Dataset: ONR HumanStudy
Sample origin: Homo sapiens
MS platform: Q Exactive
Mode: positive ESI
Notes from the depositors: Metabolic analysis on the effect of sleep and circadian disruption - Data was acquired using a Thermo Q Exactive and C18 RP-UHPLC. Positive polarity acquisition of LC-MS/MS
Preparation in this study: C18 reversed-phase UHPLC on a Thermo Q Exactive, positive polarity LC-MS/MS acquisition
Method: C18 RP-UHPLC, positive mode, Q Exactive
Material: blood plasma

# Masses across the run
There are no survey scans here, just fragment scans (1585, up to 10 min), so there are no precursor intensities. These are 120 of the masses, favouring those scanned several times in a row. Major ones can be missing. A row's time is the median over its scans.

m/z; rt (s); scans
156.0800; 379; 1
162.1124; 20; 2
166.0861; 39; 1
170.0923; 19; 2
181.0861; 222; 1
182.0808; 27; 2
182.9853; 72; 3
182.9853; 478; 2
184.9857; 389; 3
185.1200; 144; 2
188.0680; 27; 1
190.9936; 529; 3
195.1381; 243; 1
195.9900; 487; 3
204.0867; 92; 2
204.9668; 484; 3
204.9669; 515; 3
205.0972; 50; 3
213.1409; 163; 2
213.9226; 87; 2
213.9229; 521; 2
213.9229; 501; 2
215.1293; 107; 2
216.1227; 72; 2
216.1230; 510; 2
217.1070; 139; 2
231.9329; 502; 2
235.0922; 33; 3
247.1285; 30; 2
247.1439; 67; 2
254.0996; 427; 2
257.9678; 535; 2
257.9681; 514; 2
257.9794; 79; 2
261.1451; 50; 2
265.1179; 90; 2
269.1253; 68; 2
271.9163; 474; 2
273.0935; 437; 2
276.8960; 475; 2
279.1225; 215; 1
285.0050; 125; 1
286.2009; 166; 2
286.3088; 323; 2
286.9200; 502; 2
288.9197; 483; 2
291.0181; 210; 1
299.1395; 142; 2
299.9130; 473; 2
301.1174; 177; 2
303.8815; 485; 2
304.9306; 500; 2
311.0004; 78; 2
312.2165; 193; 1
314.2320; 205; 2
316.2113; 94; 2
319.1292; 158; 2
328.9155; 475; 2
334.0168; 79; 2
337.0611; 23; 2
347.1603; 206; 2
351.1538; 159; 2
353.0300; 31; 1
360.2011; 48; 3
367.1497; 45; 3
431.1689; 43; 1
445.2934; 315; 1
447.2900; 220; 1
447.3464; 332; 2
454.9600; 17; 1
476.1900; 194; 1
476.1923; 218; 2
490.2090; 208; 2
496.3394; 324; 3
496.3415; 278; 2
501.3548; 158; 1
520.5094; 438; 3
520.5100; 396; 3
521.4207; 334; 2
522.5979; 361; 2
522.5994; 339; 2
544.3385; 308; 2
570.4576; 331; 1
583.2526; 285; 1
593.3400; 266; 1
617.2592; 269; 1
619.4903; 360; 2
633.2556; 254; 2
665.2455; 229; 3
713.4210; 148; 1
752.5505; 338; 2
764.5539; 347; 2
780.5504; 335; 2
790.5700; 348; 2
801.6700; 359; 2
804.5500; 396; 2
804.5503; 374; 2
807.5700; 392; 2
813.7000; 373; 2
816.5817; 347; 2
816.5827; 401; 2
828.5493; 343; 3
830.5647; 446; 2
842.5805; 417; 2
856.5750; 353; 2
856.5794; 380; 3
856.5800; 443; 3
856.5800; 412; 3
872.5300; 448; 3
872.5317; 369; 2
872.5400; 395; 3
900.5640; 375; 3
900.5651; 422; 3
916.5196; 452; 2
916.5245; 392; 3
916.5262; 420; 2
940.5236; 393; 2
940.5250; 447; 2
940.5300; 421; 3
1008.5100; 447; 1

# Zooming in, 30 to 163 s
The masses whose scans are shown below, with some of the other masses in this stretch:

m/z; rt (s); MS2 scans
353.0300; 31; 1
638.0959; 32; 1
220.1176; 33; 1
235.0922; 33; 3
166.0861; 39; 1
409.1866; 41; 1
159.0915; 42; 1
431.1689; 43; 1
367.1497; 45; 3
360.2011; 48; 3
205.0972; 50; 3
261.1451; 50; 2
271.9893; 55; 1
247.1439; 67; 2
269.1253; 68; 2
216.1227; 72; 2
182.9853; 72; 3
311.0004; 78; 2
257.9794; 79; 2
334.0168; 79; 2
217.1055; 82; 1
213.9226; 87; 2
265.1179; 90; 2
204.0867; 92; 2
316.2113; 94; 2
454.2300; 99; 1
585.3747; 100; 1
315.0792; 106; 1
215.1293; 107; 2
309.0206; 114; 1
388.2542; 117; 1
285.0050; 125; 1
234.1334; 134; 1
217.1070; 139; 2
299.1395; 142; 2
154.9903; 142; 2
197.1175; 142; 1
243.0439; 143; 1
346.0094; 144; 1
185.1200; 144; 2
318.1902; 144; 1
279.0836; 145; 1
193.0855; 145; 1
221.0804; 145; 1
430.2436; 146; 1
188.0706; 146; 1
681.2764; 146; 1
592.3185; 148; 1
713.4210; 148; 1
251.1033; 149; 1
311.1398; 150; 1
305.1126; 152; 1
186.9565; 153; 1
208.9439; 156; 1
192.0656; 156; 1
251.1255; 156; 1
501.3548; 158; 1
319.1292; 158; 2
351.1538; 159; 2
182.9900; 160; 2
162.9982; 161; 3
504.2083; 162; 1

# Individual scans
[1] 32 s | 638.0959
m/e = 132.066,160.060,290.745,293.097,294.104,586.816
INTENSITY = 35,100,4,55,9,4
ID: Small ions: 132.066 C5H10NO3+. Tentative formulas, best first: C26H24NO18+, score 0.10.

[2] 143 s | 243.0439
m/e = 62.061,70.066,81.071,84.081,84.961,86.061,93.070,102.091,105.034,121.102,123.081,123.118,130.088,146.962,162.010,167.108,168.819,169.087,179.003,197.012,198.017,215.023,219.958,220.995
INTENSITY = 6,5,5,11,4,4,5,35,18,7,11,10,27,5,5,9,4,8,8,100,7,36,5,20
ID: Small ions: 123.081 C8H11O+, 84.081 C5H10N+, 81.071 C6H9+, 70.066 C4H8N+, 62.061 C2H8NO+.

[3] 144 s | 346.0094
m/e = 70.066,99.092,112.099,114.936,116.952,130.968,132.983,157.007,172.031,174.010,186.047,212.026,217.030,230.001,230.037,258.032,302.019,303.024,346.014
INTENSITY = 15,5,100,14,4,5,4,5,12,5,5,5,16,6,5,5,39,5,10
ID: Likely iron adduct ion: FeC10H14N2O8+. A better scan would help confirm this. Estimated probability 0.70.

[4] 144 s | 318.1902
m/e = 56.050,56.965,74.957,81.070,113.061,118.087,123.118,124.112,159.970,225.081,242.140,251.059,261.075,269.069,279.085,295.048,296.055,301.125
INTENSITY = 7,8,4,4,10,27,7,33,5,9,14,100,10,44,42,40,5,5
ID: Best ion formula, uncertain: C15H28NO6+. A better scan would help confirm this. Much of the strong signal is not assigned to this ion.

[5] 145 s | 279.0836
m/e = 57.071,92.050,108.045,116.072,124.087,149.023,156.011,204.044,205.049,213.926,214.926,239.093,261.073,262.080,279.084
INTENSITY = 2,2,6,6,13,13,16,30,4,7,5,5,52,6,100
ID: Best ion formula, uncertain: C12H16NaO6+. Estimated probability 0.77.
Assigned peaks:
57.071: C4H9+
149.023: C8H5O3+
261.073: C12H14NaO5+ loss of H2O
262.080: C12H15NaO5+•
279.084: C12H16NaO6+ precursor

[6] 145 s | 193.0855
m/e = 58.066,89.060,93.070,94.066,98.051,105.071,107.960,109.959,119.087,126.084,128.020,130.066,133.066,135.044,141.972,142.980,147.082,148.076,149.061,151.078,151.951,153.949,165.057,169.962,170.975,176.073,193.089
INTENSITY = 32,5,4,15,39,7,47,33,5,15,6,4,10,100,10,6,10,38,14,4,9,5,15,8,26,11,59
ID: Small ions: 105.071 C8H9+, 58.066 C3H8N+.

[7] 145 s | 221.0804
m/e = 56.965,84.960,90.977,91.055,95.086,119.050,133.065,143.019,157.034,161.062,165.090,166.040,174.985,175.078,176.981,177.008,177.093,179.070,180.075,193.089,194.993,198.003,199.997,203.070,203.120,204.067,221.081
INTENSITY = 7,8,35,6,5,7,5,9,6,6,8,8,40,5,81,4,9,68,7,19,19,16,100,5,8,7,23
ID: Composition C12H13O4+; not identified further. Another ion of the same compound would help confirm this. Much of the strong signal is not assigned to this ion.

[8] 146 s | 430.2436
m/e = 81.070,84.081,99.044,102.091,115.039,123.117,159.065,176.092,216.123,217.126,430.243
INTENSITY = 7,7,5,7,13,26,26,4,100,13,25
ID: Likely COC(=O)CCC(=O)OCCN1C(C)(C)CC(OC(=O)CCC(=O)OC)CC1(C)C (C21H35NO8, [M+H]+). Estimated probability 0.78. Likely class: Carboxylic acids and derivatives.
Candidates for C21H35NO8 [M+H]+, with the chance of each:
COC(=O)CCC(=O)OCCN1C(C)(C)CC(OC(=O)CCC(=O)OC)CC1(C)C 0.78
none of these 0.22
Assigned peaks:
81.070: C6H9+
84.081: C5H10N+ tetrahydropyridinium (piperidine type)
99.044: C5H7O2+
102.091: C5H12NO+
115.039: C5H7O3+ (piece *C(=O)CCC(=O)OC)
123.117: C9H15+
159.065: C7H11O4+ (piece *CCOC(=O)CCC(=O)OC)
176.092: C7H14NO4+
216.123: C10H18NO4+
430.243: C21H36NO8+ precursor

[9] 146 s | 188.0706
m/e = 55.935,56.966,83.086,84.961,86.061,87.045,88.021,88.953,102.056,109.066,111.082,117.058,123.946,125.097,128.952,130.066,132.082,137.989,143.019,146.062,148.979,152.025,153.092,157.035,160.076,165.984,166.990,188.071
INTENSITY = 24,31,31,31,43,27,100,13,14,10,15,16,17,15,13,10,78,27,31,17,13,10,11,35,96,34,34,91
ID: Best ion formula, uncertain: C11H10NO2+. Much of the strong signal is not assigned to this ion.

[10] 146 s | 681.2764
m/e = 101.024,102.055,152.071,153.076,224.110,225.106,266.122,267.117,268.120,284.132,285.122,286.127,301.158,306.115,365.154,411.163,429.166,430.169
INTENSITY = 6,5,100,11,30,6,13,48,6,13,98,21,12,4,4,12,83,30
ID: Small ions: 102.055 C4H8NO2+, 101.024 C4H5O3+.

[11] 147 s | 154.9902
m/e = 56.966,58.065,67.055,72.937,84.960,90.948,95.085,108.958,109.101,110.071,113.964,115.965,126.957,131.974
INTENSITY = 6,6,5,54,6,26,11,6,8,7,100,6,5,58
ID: Likely inorganic or metal-containing ion. Estimated probability 0.80.

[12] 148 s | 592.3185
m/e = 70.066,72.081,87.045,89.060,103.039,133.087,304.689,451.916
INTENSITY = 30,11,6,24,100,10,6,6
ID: Small ions: 103.039 C4H7O3+, 89.060 C4H9O2+, 87.045 C4H7O2+, 72.081 C4H10N+, 70.066 C4H8N+. Commonly read as 89.060 (polyethylene glycol unit), 70.066 (proline immonium), though other structures fit.

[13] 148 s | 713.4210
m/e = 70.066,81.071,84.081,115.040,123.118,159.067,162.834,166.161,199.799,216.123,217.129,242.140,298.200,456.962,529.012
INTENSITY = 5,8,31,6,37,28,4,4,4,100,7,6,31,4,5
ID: Best ion formula, uncertain: C36H61N2O12+. Estimated probability 0.67.
Assigned peaks:
70.066: C4H8N+
81.071: C6H9+
84.081: C5H10N+
115.040: C5H7O3+
159.067: C10H9NO+•
216.123: C10H18NO4+
242.140: C12H20NO4+
298.200: C16H28NO4+

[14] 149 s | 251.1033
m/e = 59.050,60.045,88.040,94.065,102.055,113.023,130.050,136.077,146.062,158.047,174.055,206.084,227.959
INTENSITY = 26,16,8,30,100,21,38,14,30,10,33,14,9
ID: Tentatively methyl 4-(2-aminophenyl)-2-formamido-4-oxobutanoate, COC(=O)C(CC(=O)c1ccccc1N)NC=O or a related isomer (C12H14N2O4, [M+H]+). Estimated probability 0.51. Likely class: Carboxylic acids and derivatives.
Candidates for C12H14N2O4 [M+H]+, with the chance of each:
methyl 4-(2-aminophenyl)-2-formamido-4-oxobutanoate, COC(=O)C(CC(=O)c1ccccc1N)NC=O 0.34
none of these 0.66
Assigned peaks:
59.050: C3H7O+
60.045: C2H6NO+
88.040: C3H6NO2+
94.065: C6H8N+
102.055: C4H8NO2+
113.023: C5H5O3+
130.050: C5H8NO3+
174.055: C10H8NO2+ loss of C2H7NO2

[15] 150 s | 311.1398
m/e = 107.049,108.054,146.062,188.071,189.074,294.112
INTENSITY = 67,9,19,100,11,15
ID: Ion C18H19N2O3+, likely [M+H]+ of C18H18N2O3; structure open. Estimated probability 0.99.
Candidates for C18H18N2O3 [M+H]+, with the chance of each:
O=C(O)C(Cc1c[nH]c2ccccc12)NCc1ccc(O)cc1 0.14
none of these 0.86
Assigned peaks:
107.049: C7H7O+
188.071: C11H10NO2+
294.112: C18H16NO3+ loss of NH3

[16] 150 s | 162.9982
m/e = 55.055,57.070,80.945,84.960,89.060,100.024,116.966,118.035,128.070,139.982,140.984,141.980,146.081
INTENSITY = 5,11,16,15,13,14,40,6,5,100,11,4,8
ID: Likely inorganic or metal-containing ion. Estimated probability 0.80.

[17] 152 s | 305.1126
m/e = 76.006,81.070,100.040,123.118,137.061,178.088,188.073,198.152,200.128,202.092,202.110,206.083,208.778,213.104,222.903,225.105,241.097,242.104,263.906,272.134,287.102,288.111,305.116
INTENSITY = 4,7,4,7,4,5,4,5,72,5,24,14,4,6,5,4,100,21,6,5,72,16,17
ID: Ion C15H17N2O5+, likely [M+H]+ of C15H16N2O5; structure open. A better scan would help confirm this. Estimated probability 0.76.
Assigned peaks:
81.070: C6H9+
100.040: C4H6NO2+
137.061: C8H9O2+
202.110: C12H14N2O+•
206.083: C14H10N2+•
241.097: C14H13N2O2+ loss of CH2O2 + H2O
287.102: C15H15N2O4+ loss of H2O
288.111: C15H16N2O4+•
305.116: C15H17N2O5+ precursor

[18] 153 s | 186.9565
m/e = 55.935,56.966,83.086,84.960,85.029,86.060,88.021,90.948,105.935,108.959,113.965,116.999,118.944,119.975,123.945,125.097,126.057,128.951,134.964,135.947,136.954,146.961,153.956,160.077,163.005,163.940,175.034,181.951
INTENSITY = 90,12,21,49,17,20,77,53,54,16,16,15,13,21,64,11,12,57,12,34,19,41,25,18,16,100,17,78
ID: Likely inorganic or metal-containing ion. Estimated probability 0.80.

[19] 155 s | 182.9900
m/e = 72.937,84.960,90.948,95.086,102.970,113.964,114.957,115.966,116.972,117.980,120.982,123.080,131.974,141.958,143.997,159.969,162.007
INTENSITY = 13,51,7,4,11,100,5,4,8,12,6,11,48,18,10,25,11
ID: Likely inorganic or metal-containing ion. Estimated probability 0.80.

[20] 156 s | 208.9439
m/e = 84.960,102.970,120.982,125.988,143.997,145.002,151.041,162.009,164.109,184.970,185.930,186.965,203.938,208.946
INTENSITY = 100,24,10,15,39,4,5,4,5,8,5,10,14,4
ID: Likely inorganic or metal-containing ion. Estimated probability 0.80.

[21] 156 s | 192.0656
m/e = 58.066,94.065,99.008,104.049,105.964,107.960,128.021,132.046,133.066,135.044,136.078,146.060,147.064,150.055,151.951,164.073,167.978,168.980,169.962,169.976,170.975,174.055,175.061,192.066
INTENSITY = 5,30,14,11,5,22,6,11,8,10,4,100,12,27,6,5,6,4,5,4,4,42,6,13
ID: Ion C10H10NO3+, likely [M+H]+ of C10H9NO3; structure open. Estimated probability 0.84.
Assigned peaks:
94.065: C6H8N+ loss of C4H2O3
99.008: C4H3O3+ loss of C6H7N
104.049: C7H6N+ loss of C3H4O3
135.044: C8H7O2+ loss of C2H3NO
146.060: C9H8NO+ loss of CH2O2
150.055: C8H8NO2+ loss of C2H2O
174.055: C10H8NO2+ loss of H2O
192.066: C10H10NO3+ precursor

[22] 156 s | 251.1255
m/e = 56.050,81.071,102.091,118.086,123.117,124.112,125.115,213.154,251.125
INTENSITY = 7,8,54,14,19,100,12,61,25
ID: Small ions: 123.117 C9H15+, 118.086 C5H12NO2+, 81.071 C6H9+, 56.050 C3H6N+.

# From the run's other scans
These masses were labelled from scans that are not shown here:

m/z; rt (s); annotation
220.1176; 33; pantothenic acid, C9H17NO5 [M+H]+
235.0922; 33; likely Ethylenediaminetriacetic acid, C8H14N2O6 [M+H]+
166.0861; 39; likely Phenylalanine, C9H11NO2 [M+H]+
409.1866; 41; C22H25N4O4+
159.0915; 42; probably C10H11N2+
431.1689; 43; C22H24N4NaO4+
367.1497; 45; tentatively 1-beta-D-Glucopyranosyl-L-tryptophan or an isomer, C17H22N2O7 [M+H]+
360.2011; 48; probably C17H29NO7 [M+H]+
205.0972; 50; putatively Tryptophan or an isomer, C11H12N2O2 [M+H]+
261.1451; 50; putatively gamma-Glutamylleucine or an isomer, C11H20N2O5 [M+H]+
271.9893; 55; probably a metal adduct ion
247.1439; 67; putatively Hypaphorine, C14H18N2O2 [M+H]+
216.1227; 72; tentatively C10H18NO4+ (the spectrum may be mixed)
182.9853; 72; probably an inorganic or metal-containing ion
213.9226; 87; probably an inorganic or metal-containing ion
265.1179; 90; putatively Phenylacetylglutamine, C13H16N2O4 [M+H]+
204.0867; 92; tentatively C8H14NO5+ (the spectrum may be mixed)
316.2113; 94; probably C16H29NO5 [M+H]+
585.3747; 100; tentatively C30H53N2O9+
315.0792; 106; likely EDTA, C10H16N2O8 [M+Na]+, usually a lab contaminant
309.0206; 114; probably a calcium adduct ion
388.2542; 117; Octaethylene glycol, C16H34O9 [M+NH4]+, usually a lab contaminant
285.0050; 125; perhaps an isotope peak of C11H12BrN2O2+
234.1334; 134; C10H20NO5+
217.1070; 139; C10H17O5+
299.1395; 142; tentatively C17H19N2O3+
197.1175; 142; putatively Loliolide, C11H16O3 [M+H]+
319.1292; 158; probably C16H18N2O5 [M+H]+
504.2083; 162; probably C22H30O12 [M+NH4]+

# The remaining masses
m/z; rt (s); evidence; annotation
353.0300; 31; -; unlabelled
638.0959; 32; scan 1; unlabelled
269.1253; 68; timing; probably [M+Na]+ of the molecule that gives 247.1439 (putatively Hypaphorine)
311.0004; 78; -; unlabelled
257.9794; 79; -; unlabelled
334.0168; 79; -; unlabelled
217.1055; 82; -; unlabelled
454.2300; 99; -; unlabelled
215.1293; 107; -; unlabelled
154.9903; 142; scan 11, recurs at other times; probably an inorganic or metal-containing ion (perhaps background, or a peak's tail)
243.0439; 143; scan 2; unlabelled
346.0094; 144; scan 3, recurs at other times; probably an iron adduct ion (perhaps background, or a peak's tail)
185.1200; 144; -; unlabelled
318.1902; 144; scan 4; tentatively C15H28NO6+ (the spectrum may be mixed)
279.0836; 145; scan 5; tentatively C12H16NaO6+
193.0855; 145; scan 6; unlabelled
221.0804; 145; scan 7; probably C12H13O4+ (the spectrum may be mixed)
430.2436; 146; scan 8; likely COC(=O)CCC(=O)OCCN1C(C)(C)CC(OC(=O)CCC(=O)OC)CC1(C)C, C21H35NO8 [M+H]+, usually a lab contaminant
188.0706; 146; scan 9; tentatively C11H10NO2+ (the spectrum may be mixed)
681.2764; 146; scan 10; unlabelled
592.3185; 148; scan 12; unlabelled
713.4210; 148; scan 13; tentatively C36H61N2O12+
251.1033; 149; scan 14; tentatively methyl 4-(2-aminophenyl)-2-formamido-4-oxobutanoate or an isomer, C12H14N2O4 [M+H]+
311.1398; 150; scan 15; probably C18H18N2O3 [M+H]+
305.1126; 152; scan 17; probably C15H16N2O5 [M+H]+
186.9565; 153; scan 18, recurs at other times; probably an inorganic or metal-containing ion (perhaps background, or a peak's tail)
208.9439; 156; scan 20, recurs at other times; probably an inorganic or metal-containing ion (perhaps background, or a peak's tail)
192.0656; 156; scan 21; probably C10H9NO3 [M+H]+
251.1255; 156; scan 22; unlabelled
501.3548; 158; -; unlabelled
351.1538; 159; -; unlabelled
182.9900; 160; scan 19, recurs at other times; probably an inorganic or metal-containing ion (perhaps background, or a peak's tail)
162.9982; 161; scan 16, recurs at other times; probably an inorganic or metal-containing ion (perhaps background, or a peak's tail)

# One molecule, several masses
- At 67 s, 2 masses probably come from one molecule, putatively Hypaphorine (C14H18N2O2): 247.1439 [M+H]+ and 269.1253 [M+Na]+.